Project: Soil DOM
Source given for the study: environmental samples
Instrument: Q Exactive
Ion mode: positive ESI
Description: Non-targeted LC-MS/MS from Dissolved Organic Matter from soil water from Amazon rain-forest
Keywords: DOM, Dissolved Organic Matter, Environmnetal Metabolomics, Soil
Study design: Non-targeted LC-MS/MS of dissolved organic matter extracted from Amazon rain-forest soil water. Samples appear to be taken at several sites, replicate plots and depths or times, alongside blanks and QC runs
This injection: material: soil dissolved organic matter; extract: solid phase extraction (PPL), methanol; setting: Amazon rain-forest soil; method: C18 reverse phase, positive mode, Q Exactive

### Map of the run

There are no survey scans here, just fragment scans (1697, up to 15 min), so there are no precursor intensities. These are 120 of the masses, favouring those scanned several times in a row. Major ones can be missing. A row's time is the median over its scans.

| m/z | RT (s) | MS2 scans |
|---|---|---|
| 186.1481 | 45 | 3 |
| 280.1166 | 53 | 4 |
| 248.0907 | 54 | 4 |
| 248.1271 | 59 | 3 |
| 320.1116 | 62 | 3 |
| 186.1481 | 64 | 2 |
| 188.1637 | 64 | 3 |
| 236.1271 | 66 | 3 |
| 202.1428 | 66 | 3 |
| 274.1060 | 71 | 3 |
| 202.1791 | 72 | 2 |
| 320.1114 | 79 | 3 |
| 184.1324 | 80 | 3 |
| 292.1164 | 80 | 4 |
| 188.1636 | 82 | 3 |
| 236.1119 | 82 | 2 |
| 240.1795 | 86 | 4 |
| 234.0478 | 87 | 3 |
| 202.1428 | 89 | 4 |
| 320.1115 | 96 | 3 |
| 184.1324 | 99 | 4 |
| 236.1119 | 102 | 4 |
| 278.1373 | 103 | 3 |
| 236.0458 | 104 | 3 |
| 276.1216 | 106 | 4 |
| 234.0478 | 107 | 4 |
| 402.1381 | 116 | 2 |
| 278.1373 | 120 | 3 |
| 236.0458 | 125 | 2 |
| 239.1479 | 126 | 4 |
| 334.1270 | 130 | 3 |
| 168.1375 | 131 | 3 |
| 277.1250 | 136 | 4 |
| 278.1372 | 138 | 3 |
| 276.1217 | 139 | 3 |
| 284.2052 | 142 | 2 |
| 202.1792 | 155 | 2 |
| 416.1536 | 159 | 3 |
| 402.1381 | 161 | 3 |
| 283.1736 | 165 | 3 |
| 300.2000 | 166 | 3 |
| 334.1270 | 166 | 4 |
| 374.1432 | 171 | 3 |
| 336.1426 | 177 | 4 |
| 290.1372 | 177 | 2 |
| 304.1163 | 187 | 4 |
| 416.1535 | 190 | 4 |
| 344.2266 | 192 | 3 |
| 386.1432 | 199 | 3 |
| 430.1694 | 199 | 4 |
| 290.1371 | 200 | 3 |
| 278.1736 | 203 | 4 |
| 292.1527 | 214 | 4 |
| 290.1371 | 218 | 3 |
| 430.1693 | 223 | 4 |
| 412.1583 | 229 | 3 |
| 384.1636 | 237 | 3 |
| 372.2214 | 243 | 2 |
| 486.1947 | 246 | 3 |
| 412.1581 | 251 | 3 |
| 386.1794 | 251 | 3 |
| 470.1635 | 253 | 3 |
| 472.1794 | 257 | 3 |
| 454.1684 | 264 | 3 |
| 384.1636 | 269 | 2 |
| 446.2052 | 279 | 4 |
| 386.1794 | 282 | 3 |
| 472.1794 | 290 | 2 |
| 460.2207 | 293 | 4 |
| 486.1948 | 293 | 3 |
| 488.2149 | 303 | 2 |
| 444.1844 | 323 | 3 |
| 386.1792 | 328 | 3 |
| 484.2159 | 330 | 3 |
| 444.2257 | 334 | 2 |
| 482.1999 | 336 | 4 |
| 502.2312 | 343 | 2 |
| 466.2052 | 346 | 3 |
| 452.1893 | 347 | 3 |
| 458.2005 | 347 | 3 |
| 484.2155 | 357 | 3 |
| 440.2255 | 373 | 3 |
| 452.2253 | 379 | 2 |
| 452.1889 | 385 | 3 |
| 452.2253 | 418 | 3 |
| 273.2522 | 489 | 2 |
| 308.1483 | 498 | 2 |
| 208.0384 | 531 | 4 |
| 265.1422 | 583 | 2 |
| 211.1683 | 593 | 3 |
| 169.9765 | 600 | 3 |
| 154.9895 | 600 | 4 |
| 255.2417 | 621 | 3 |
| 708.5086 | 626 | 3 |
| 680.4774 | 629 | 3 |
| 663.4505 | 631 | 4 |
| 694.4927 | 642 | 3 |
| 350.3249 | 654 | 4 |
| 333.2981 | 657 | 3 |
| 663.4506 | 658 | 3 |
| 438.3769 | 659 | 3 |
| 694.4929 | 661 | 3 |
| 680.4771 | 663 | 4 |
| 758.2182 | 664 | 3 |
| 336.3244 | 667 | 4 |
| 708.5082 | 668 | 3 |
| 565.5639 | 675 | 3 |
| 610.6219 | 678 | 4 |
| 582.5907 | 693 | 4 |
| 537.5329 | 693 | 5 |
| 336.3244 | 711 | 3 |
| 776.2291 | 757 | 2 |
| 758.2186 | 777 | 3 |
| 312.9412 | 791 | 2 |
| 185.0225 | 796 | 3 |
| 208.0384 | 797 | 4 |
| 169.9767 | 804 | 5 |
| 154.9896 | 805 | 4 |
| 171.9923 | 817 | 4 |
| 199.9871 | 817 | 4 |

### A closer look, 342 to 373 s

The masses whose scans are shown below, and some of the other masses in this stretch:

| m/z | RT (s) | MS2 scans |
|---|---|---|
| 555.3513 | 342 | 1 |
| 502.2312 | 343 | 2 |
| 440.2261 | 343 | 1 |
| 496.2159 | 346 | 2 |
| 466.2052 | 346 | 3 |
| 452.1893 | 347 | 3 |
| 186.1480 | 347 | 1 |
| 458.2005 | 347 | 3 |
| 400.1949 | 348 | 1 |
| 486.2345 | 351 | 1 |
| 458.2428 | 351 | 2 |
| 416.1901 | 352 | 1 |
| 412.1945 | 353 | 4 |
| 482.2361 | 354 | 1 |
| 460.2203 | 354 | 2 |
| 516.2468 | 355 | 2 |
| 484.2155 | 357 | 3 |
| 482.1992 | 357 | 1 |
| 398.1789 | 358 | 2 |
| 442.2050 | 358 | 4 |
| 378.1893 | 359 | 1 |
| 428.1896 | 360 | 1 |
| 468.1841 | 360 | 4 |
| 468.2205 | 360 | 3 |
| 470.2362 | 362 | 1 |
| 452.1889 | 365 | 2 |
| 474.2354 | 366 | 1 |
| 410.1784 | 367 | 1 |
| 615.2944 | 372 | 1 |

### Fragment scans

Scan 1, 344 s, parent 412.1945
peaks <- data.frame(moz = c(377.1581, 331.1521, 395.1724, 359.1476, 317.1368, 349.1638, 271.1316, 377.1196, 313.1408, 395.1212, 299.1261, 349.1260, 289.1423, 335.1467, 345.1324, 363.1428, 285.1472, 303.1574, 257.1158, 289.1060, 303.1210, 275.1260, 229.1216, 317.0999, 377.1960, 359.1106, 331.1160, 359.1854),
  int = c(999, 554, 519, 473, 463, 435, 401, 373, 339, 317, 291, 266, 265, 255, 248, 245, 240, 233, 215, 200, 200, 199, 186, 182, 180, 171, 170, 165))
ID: Likely formula C20H26O8 ([M+NH4]+, ion C20H30NO8+). Estimated probability 0.95.
Fragment ions: 229.1216 = C15H17O2+; 271.1316 = C17H19O3+; 275.1260 = C16H19O4+; 285.1472 = C18H21O3+; 289.1423 = C17H21O4+; 299.1261 = C18H19O4+; 303.1210 = C17H19O5+; 303.1574 = C18H23O4+; 317.0999 = C17H17O6+; 317.1368 = C18H21O5+; 331.1160 = C18H19O6+; 331.1521 = C19H23O5+; 335.1467 = C18H23O6+ (C2H7NO2 lost); 345.1324 = C19H21O6+; 349.1260 = C18H21O7+; 349.1638 = C19H25O6+ (CH5NO2 lost); 359.1476 = C20H23O6+ (2 H2O + NH3 lost); 363.1428 = C19H23O7+; 377.1581 = C20H25O7+ (H2O + NH3 lost)

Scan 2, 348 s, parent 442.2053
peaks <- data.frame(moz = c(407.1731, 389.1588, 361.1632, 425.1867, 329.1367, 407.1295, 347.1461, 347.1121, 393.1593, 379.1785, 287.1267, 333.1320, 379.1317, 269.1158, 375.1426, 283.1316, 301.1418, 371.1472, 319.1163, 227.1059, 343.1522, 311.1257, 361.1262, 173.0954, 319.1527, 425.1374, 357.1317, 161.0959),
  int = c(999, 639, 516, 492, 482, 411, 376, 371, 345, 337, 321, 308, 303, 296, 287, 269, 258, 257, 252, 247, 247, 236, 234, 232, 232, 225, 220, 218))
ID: Likely formula C21H28O9 ([M+NH4]+, ion C21H32NO9+). Estimated probability 0.95.
Fragment ions: 161.0959 = C11H13O+; 173.0954 = C12H13O+; 227.1059 = C15H15O2+; 283.1316 = C18H19O3+; 301.1418 = C18H21O4+; 311.1257 = C19H19O4+; 319.1527 = C18H23O5+; 329.1367 = C19H21O5+; 333.1320 = C18H21O6+; 343.1522 = C20H23O5+; 347.1121 = C18H19O7+; 357.1317 = C20H21O6+; 361.1262 = C19H21O7+; 361.1632 = C20H25O6+; 371.1472 = C21H23O6+; 375.1426 = C20H23O7+; 389.1588 = C21H25O7+ (2 H2O + NH3 lost)

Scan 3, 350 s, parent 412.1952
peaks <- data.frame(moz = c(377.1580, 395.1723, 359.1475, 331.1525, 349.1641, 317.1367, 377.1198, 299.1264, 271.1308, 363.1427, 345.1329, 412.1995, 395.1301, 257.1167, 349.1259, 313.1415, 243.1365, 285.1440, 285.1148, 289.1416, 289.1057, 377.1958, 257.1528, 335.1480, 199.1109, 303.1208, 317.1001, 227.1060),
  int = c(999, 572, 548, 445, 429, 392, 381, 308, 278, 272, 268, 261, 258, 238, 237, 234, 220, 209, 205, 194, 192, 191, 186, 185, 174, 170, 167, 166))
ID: Likely formula C20H26O8 ([M+NH4]+, ion C20H30NO8+). Estimated probability 0.97.
Fragment ions: 199.1109 = C14H15O+; 243.1365 = C16H19O2+; 257.1528 = C17H21O2+; 271.1308 = C17H19O3+; 289.1416 = C17H21O4+; 299.1264 = C18H19O4+; 303.1208 = C17H19O5+; 313.1415 = C19H21O4+; 317.1001 = C17H17O6+; 317.1367 = C18H21O5+; 331.1525 = C19H23O5+; 335.1480 = C18H23O6+ (C2H7NO2 lost); 345.1329 = C19H21O6+; 349.1259 = C18H21O7+; 349.1641 = C19H25O6+ (CH5NO2 lost); 359.1475 = C20H23O6+ (2 H2O + NH3 lost); 363.1427 = C19H23O7+; 377.1580 = C20H25O7+ (H2O + NH3 lost); 412.1995 = precursor

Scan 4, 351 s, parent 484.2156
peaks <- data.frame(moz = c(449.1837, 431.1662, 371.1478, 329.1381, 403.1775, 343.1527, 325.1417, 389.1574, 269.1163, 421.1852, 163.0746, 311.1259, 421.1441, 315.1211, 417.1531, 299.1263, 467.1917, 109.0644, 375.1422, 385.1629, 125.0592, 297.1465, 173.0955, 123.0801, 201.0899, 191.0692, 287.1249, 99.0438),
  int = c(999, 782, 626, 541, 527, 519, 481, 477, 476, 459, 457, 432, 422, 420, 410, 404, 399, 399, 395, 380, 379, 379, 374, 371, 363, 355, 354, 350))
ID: Tentative composition C23H34NO10+. Estimated probability 0.77.
Fragment ions: 99.0438 = C5H7O2+; 109.0644 = C7H9O+; 123.0801 = C8H11O+; 125.0592 = C7H9O2+; 163.0746 = C10H11O2+; 173.0955 = C12H13O+; 191.0692 = C11H11O3+; 201.0899 = C13H13O2+; 325.1417 = C20H21O4+; 343.1527 = C20H23O5+; 371.1478 = C21H23O6+; 375.1422 = C20H23O7+; 385.1629 = C22H25O6+; 389.1574 = C21H25O7+; 417.1531 = C22H25O8+; 421.1852 = C22H29O8+ (CH5NO2 lost)

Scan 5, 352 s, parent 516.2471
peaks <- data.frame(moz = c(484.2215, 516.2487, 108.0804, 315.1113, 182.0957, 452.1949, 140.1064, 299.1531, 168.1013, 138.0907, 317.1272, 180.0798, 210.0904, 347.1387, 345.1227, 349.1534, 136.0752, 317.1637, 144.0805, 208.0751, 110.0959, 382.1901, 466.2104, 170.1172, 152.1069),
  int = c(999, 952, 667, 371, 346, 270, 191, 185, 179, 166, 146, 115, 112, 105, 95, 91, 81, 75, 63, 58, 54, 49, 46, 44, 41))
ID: Likely formula C30H33N3O5 ([M+H]+, ion C30H34N3O5+). Estimated probability 0.86.
Fragment ions: 108.0804 = C7H10N+; 110.0959 = C7H12N+; 136.0752 = C8H10NO+; 138.0907 = C8H12NO+; 140.1064 = C8H14NO+; 144.0805 = C10H10N+; 152.1069 = C9H14NO+; 168.1013 = C9H14NO2+; 170.1172 = C9H16NO2+; 180.0798 = C13H10N+; 182.0957 = C13H12N+; 208.0751 = C14H10NO+; 210.0904 = C14H12NO+; 299.1531 = C21H19N2+; 315.1113 = C20H15N2O2+; 317.1272 = C20H17N2O2+; 317.1637 = C21H21N2O+; 345.1227 = C21H17N2O3+; 347.1387 = C21H19N2O3+; 349.1534 = C21H21N2O3+; 382.1901 = C25H24N3O+; 452.1949 = C28H26N3O3+; 466.2104 = C29H28N3O3+; 484.2215 = C29H30N3O4+ (CH4O lost); 516.2487 = precursor

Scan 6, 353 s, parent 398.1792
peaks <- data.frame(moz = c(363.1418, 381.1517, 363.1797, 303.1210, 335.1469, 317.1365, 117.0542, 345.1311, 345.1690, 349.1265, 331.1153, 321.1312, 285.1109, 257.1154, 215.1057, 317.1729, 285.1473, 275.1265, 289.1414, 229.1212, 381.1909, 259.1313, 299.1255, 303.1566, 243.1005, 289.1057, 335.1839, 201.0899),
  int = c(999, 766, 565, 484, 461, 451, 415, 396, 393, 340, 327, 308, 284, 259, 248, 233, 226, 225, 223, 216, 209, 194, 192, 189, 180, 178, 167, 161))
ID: Likely formula C19H24O8 ([M+NH4]+, ion C19H28NO8+). Estimated probability 0.97.
Fragment ions: 117.0542 = C5H9O3+; 201.0899 = C13H13O2+; 215.1057 = C14H15O2+; 229.1212 = C15H17O2+; 257.1154 = C16H17O3+; 259.1313 = C16H19O3+; 275.1265 = C16H19O4+; 285.1109 = C17H17O4+; 285.1473 = C18H21O3+; 289.1057 = C16H17O5+; 289.1414 = C17H21O4+; 303.1210 = C17H19O5+; 317.1365 = C18H21O5+; 321.1312 = C17H21O6+ (C2H7NO2 lost); 331.1153 = C18H19O6+; 335.1469 = C18H23O6+ (CH5NO2 lost); 345.1311 = C19H21O6+ (2 H2O + NH3 lost); 349.1265 = C18H21O7+; 363.1418 = C19H23O7+ (H2O + NH3 lost); 381.1517 = C19H25O8+ (NH3 lost)

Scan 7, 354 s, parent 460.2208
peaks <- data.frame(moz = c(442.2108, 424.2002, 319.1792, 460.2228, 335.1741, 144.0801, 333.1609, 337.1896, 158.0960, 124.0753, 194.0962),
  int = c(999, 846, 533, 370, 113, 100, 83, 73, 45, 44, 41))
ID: Ion formula C27H30N3O4+; adduct and structure open. Estimated probability 0.96.
Fragment ions: 124.0753 = C7H10NO+; 144.0801 = C10H10N+; 158.0960 = C11H12N+; 194.0962 = C14H12N+; 319.1792 = C21H23N2O+; 335.1741 = C21H23N2O2+; 337.1896 = C21H25N2O2+; 424.2002 = C27H26N3O2+ (2 H2O lost); 442.2108 = C27H28N3O3+ (H2O lost); 460.2228 = precursor

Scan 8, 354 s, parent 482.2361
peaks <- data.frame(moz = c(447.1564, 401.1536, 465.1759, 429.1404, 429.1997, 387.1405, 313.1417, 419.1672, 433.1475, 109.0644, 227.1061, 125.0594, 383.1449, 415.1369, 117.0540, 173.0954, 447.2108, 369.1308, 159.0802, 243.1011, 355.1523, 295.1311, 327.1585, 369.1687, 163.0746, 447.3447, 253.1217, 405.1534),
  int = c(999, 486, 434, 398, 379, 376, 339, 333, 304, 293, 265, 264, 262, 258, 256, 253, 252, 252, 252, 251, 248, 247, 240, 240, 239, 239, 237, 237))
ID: Ion formula C24H36NO9+; adduct and structure open. A better scan would help confirm this.

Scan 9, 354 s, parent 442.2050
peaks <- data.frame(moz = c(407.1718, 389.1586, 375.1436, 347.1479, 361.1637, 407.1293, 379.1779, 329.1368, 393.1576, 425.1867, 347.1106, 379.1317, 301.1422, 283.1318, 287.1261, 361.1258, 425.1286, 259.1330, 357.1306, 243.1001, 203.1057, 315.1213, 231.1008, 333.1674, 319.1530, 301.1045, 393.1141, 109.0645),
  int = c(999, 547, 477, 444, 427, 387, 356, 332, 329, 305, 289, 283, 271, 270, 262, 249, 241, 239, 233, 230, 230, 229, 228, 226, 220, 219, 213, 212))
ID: Likely formula C21H28O9 ([M+NH4]+, ion C21H32NO9+). Estimated probability 0.92.
Fragment ions: 109.0645 = C7H9O+; 203.1057 = C13H15O2+; 231.1008 = C14H15O3+; 243.1001 = C15H15O3+; 283.1318 = C18H19O3+; 301.1422 = C18H21O4+; 315.1213 = C18H19O5+; 319.1530 = C18H23O5+; 329.1368 = C19H21O5+; 333.1674 = C19H25O5+; 347.1106 = C18H19O7+; 347.1479 = C19H23O6+; 357.1306 = C20H21O6+; 361.1258 = C19H21O7+; 361.1637 = C20H25O6+; 389.1586 = C21H25O7+ (2 H2O + NH3 lost)

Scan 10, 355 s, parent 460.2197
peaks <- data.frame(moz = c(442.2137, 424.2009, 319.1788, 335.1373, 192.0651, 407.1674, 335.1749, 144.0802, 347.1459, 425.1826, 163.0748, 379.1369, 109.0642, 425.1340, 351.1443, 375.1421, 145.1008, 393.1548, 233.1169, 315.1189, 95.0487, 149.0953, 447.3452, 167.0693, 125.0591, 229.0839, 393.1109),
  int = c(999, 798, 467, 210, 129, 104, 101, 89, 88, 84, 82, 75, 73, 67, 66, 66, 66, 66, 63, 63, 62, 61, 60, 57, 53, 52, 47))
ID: Ion formula C27H30N3O4+; adduct and structure open. A better scan would help confirm this. Estimated probability 0.94.
Fragment ions: 95.0487 = C6H7O+; 109.0642 = C7H9O+; 125.0591 = C7H9O2+; 144.0802 = C10H10N+; 145.1008 = C11H13+; 149.0953 = C10H13O+; 163.0748 = C10H11O2+; 167.0693 = C9H11O3+; 192.0651 = C10H10NO3+; 233.1169 = C14H17O3+; 319.1788 = C21H23N2O+; 335.1373 = C20H19N2O3+; 335.1749 = C21H23N2O2+; 424.2009 = C27H26N3O2+ (2 H2O lost)

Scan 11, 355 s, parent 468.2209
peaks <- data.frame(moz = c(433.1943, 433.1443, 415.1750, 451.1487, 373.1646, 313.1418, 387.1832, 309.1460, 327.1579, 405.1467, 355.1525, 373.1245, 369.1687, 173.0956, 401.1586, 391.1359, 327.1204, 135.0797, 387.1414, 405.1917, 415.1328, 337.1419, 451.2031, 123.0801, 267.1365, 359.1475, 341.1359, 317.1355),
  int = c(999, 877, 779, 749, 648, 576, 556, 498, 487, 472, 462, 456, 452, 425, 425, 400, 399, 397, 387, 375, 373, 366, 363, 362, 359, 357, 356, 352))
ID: Likely formula C23H30O9 ([M+NH4]+, ion C23H34NO9+).

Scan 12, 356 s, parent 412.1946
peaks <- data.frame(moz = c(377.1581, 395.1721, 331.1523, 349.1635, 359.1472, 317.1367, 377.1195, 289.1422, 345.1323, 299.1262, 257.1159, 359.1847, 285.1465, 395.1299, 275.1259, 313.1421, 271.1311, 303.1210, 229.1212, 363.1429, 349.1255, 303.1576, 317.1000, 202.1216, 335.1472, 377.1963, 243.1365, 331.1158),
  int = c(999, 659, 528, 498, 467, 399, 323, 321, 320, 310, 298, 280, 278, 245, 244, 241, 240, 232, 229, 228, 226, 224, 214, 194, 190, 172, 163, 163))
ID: Likely formula C20H26O8 ([M+NH4]+, ion C20H30NO8+). Estimated probability 0.97.
Fragment ions: 202.1216 = C13H16NO+; 229.1212 = C15H17O2+; 243.1365 = C16H19O2+; 271.1311 = C17H19O3+; 275.1259 = C16H19O4+; 285.1465 = C18H21O3+; 289.1422 = C17H21O4+; 299.1262 = C18H19O4+; 303.1210 = C17H19O5+; 303.1576 = C18H23O4+; 313.1421 = C19H21O4+; 317.1000 = C17H17O6+; 317.1367 = C18H21O5+; 331.1158 = C18H19O6+; 331.1523 = C19H23O5+; 335.1472 = C18H23O6+ (C2H7NO2 lost); 345.1323 = C19H21O6+; 349.1635 = C19H25O6+ (CH5NO2 lost); 359.1472 = C20H23O6+ (2 H2O + NH3 lost); 363.1429 = C19H23O7+; 377.1581 = C20H25O7+ (H2O + NH3 lost)

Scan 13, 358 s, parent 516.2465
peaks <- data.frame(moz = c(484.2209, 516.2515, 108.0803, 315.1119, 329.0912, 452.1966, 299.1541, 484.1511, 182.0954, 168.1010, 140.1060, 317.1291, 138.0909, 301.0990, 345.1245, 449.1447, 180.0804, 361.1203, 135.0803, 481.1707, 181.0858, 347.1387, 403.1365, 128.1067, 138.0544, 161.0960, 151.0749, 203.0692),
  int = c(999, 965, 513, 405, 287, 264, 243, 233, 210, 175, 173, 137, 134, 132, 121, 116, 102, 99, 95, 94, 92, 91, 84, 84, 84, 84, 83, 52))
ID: Losses from the precursor: CH4O to 484.2209. Fragments with one fitting formula: 151.0749 C9H11O2+, 140.1060 C8H14NO+, 138.0909 C8H12NO+, 138.0544 C7H8NO2+, 135.0803 C9H11O+, 128.1067 C7H14NO+, 108.0803 C7H10N+.

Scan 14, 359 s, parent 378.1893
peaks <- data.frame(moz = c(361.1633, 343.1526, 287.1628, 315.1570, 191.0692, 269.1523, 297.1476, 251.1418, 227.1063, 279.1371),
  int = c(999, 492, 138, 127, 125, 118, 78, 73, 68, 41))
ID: Likely formula C20H24O6 ([M+NH4]+, ion C20H28NO6+). Estimated probability 1.00.
Fragment ions: 191.0692 = C11H11O3+; 227.1063 = C15H15O2+; 251.1418 = C18H19O+; 269.1523 = C18H21O2+; 279.1371 = C19H19O2+; 287.1628 = C18H23O3+ (C2H5NO3 lost); 297.1476 = C19H21O3+; 315.1570 = C19H23O4+ (CH5NO2 lost); 343.1526 = C20H23O5+ (H2O + NH3 lost); 361.1633 = C20H25O6+ (NH3 lost)
Structure candidates for C20H24O6 [M+NH4]+, most likely first: Triptolide, CC(C)C12OC1C1OC13C1(C)CCC4=C(COC4=O)C1CC1OC13C2O, p=45%; Tripdioltonide, CC(C)C12OC1C(O)C1=C(C(=O)CC3C4=C(CCC13C)C(=O)OC4)C2O, p=27%; C=C(C(=O)O)C1CCC2C(C1)C(=O)C(O)=C1C(C)(C)C3CC(=O)C12CO3, p=5%; not listed, p=23%

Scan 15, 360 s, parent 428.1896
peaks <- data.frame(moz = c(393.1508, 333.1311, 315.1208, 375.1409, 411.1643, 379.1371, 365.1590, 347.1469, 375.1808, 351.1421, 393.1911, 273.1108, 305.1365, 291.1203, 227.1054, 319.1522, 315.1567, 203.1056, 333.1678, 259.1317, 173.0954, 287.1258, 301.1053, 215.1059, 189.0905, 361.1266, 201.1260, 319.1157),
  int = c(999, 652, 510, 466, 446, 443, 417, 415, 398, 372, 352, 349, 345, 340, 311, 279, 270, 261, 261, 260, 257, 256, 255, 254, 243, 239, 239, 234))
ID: Likely formula C20H26O9 ([M+NH4]+, ion C20H30NO9+). Estimated probability 0.94.
Fragment ions: 173.0954 = C12H13O+; 189.0905 = C12H13O2+; 201.1260 = C14H17O+; 203.1056 = C13H15O2+; 215.1059 = C14H15O2+; 227.1054 = C15H15O2+; 259.1317 = C16H19O3+; 287.1258 = C17H19O4+; 301.1053 = C17H17O5+; 305.1365 = C17H21O5+; 315.1208 = C18H19O5+; 319.1157 = C17H19O6+; 319.1522 = C18H23O5+; 333.1311 = C18H21O6+; 333.1678 = C19H25O5+ (CH5NO4 lost); 347.1469 = C19H23O6+; 351.1421 = C18H23O7+ (C2H7NO2 lost); 361.1266 = C19H21O7+; 365.1590 = C19H25O7+ (CH5NO2 lost); 379.1371 = C19H23O8+; 411.1643 = C20H27O9+ (NH3 lost)

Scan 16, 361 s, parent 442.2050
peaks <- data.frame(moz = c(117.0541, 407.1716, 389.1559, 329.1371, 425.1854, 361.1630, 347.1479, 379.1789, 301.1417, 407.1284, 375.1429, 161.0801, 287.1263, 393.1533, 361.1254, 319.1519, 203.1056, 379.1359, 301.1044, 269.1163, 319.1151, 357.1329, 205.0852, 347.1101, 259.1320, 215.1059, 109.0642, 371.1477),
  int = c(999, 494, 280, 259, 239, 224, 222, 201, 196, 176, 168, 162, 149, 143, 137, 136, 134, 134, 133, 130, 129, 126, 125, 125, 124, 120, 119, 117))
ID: Ion formula C21H32NO9+; adduct and structure open. Estimated probability 0.91. Class: Prenol lipids.
Fragment ions: 109.0642 = C7H9O+; 117.0541 = C5H9O3+; 161.0801 = C7H13O4+; 203.1056 = C13H15O2+; 205.0852 = C12H13O3+; 215.1059 = C14H15O2+; 259.1320 = C16H19O3+; 301.1417 = C18H21O4+; 319.1519 = C18H23O5+; 329.1371 = C19H21O5+; 347.1101 = C18H19O7+; 347.1479 = C19H23O6+; 361.1630 = C20H25O6+; 371.1477 = C21H23O6+; 375.1429 = C20H23O7+; 393.1533 = C20H25O8+

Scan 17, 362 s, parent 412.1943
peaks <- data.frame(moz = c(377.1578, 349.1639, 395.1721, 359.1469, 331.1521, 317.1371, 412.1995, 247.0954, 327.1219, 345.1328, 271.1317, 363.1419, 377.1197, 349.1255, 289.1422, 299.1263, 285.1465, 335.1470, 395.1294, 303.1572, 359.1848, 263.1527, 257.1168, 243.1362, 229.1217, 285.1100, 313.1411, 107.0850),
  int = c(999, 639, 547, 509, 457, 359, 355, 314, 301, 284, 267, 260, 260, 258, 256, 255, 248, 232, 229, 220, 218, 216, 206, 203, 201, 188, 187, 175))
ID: Likely formula C20H26O8 ([M+NH4]+, ion C20H30NO8+). Estimated probability 0.95.
Fragment ions: 107.0850 = C8H11+; 229.1217 = C15H17O2+; 243.1362 = C16H19O2+; 247.0954 = C14H15O4+; 271.1317 = C17H19O3+; 285.1100 = C17H17O4+; 285.1465 = C18H21O3+; 289.1422 = C17H21O4+; 299.1263 = C18H19O4+; 303.1572 = C18H23O4+; 317.1371 = C18H21O5+; 327.1219 = C19H19O5+; 331.1521 = C19H23O5+; 335.1470 = C18H23O6+ (C2H7NO2 lost); 345.1328 = C19H21O6+; 349.1639 = C19H25O6+ (CH5NO2 lost); 359.1469 = C20H23O6+ (2 H2O + NH3 lost); 363.1419 = C19H23O7+; 377.1578 = C20H25O7+ (H2O + NH3 lost); 412.1995 = precursor

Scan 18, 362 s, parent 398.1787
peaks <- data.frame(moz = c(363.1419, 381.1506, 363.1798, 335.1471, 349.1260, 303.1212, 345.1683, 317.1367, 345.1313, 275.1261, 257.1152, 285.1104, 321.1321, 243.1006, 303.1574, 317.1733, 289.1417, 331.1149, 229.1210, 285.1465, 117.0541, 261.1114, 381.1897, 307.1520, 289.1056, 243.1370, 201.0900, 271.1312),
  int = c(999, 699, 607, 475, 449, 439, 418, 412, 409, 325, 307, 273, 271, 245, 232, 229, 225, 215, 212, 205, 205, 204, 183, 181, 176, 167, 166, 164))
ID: Likely formula C19H24O8 ([M+NH4]+, ion C19H28NO8+). Estimated probability 0.96.
Fragment ions: 117.0541 = C5H9O3+; 201.0900 = C13H13O2+; 229.1210 = C15H17O2+; 243.1370 = C16H19O2+; 257.1152 = C16H17O3+; 261.1114 = C15H17O4+; 271.1312 = C17H19O3+; 275.1261 = C16H19O4+; 285.1104 = C17H17O4+; 285.1465 = C18H21O3+; 289.1056 = C16H17O5+; 289.1417 = C17H21O4+; 303.1212 = C17H19O5+; 303.1574 = C18H23O4+ (CH5NO4 lost); 307.1520 = C17H23O5+ (C2H5NO3 lost); 317.1367 = C18H21O5+; 321.1321 = C17H21O6+ (C2H7NO2 lost); 335.1471 = C18H23O6+ (CH5NO2 lost); 345.1313 = C19H21O6+ (2 H2O + NH3 lost); 349.1260 = C18H21O7+; 363.1419 = C19H23O7+ (H2O + NH3 lost)

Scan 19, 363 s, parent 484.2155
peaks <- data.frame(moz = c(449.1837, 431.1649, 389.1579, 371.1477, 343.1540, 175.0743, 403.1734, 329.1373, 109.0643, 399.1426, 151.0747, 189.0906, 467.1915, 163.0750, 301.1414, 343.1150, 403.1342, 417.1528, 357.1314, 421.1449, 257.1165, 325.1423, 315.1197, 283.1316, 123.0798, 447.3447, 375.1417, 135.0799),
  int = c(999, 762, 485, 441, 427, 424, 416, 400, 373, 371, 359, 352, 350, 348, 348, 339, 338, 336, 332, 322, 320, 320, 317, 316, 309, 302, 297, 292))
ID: Tentative composition C23H34NO10+. Estimated probability 0.60.
Fragment ions: 109.0643 = C7H9O+; 123.0798 = C8H11O+; 135.0799 = C9H11O+; 151.0747 = C9H11O2+; 163.0750 = C10H11O2+; 175.0743 = C11H11O2+; 189.0906 = C12H13O2+; 257.1165 = C16H17O3+; 301.1414 = C18H21O4+; 325.1423 = C20H21O4+; 357.1314 = C20H21O6+; 371.1477 = C21H23O6+; 375.1417 = C20H23O7+; 389.1579 = C21H25O7+; 399.1426 = C22H23O7+; 403.1734 = C22H27O7+; 417.1528 = C22H25O8+

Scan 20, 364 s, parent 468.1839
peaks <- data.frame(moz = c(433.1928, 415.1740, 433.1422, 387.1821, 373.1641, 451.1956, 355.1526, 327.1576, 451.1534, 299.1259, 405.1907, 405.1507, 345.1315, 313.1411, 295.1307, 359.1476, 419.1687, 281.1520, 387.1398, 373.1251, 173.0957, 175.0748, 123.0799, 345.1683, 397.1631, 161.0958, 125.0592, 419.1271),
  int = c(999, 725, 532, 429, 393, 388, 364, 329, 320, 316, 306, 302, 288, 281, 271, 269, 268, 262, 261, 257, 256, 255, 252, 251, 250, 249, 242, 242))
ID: Likely formula C22H26O10 ([M+NH4]+, ion C22H30NO10+). Estimated probability 0.78.
Fragment ions: 123.0799 = C8H11O+; 125.0592 = C7H9O2+; 161.0958 = C11H13O+; 173.0957 = C12H13O+; 175.0748 = C11H11O2+; 281.1520 = C19H21O2+; 295.1307 = C19H19O3+; 299.1259 = C18H19O4+; 313.1411 = C19H21O4+; 327.1576 = C20H23O4+; 345.1315 = C19H21O6+; 345.1683 = C20H25O5+; 355.1526 = C21H23O5+; 359.1476 = C20H23O6+; 373.1641 = C21H25O6+ (CH5NO4 lost)

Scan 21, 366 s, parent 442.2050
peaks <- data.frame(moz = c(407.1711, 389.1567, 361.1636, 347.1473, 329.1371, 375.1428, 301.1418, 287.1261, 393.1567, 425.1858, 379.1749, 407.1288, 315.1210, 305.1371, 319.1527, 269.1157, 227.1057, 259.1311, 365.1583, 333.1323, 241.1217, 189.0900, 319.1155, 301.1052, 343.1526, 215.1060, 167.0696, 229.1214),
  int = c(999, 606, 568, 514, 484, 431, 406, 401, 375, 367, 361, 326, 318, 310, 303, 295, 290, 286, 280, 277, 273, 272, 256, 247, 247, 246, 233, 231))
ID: Tentative composition C21H32NO9+. Estimated probability 0.85.
Fragment ions: 167.0696 = C9H11O3+; 189.0900 = C12H13O2+; 215.1060 = C14H15O2+; 227.1057 = C15H15O2+; 229.1214 = C15H17O2+; 241.1217 = C16H17O2+; 259.1311 = C16H19O3+; 301.1418 = C18H21O4+; 305.1371 = C17H21O5+; 315.1210 = C18H19O5+; 319.1527 = C18H23O5+; 329.1371 = C19H21O5+; 333.1323 = C18H21O6+; 343.1526 = C20H23O5+; 347.1473 = C19H23O6+; 361.1636 = C20H25O6+; 365.1583 = C19H25O7+ (C2H7NO2 lost); 375.1428 = C20H23O7+; 389.1567 = C21H25O7+ (2 H2O + NH3 lost)

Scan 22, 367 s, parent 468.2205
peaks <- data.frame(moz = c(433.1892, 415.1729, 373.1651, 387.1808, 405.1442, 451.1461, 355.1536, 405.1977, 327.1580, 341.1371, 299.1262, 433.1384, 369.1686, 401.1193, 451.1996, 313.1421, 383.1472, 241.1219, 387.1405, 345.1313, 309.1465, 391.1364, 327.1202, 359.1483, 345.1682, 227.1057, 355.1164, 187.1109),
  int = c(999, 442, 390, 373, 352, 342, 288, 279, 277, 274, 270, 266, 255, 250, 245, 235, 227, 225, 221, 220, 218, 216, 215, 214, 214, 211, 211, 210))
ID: Ion formula C23H34NO9+; adduct and structure open. Estimated probability 0.99.
Fragment ions: 187.1109 = C13H15O+; 227.1057 = C15H15O2+; 241.1219 = C16H17O2+; 309.1465 = C20H21O3+; 327.1580 = C20H23O4+; 341.1371 = C20H21O5+; 345.1682 = C20H25O5+; 355.1164 = C20H19O6+; 355.1536 = C21H23O5+; 359.1483 = C20H23O6+; 369.1686 = C22H25O5+; 383.1472 = C22H23O6+; 391.1364 = C20H23O8+; 405.1977 = C18H31NO9+•; 415.1729 = C23H27O7+ (2 H2O + NH3 lost)

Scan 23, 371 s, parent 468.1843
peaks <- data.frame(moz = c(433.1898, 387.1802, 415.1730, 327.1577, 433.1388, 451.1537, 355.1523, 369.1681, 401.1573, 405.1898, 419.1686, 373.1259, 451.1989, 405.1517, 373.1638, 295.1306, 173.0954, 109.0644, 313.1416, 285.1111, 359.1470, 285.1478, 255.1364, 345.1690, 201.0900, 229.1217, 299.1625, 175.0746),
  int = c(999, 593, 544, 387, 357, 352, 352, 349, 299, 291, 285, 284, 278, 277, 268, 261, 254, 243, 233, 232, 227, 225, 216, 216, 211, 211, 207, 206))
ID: Likely formula C22H26O10 ([M+NH4]+, ion C22H30NO10+). Estimated probability 0.78.
Fragment ions: 109.0644 = C7H9O+; 173.0954 = C12H13O+; 175.0746 = C11H11O2+; 201.0900 = C13H13O2+; 229.1217 = C15H17O2+; 255.1364 = C17H19O2+; 285.1111 = C17H17O4+; 285.1478 = C18H21O3+; 299.1625 = C19H23O3+; 313.1416 = C19H21O4+; 327.1577 = C20H23O4+; 345.1690 = C20H25O5+; 355.1523 = C21H23O5+; 359.1470 = C20H23O6+; 373.1259 = C20H21O7+; 373.1638 = C21H25O6+ (CH5NO4 lost); 405.1517 = C21H25O8+ (CH5NO2 lost)

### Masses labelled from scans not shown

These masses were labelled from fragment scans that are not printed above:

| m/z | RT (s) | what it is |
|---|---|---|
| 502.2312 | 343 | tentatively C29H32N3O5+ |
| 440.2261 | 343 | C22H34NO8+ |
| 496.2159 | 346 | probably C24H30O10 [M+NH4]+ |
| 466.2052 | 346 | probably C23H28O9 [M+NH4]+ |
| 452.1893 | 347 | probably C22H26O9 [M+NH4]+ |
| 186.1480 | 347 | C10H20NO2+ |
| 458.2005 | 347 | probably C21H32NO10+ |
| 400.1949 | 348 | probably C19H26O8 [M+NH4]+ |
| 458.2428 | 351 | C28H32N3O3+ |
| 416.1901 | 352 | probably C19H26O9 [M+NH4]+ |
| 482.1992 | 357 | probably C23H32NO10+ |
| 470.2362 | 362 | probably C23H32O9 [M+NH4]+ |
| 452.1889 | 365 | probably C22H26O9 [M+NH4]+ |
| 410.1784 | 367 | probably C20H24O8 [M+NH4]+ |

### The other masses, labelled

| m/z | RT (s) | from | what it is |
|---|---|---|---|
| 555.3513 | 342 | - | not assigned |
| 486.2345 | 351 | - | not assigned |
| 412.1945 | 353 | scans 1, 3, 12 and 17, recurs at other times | probably C20H26O8 [M+NH4]+ (perhaps background, or a peak's tail) |
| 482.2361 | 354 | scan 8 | probably C24H36NO9+ |
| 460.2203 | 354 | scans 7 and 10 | C27H30N3O4+ |
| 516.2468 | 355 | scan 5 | probably C30H33N3O5 [M+H]+ |
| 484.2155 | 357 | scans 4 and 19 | tentatively C23H34NO10+ |
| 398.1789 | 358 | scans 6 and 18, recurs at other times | probably C19H24O8 [M+NH4]+ (perhaps background, or a peak's tail) |
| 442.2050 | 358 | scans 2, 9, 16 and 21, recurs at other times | probably C21H28O9 [M+NH4]+ (perhaps background, or a peak's tail) |
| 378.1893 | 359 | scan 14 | probably C20H24O6 [M+NH4]+ |
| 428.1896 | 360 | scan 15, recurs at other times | probably C20H26O9 [M+NH4]+ (perhaps background, or a peak's tail) |
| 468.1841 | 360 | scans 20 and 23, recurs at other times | probably C22H26O10 [M+NH4]+ (perhaps background, or a peak's tail) |
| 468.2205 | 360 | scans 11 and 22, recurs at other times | probably C23H30O9 [M+NH4]+ (perhaps background, or a peak's tail) |
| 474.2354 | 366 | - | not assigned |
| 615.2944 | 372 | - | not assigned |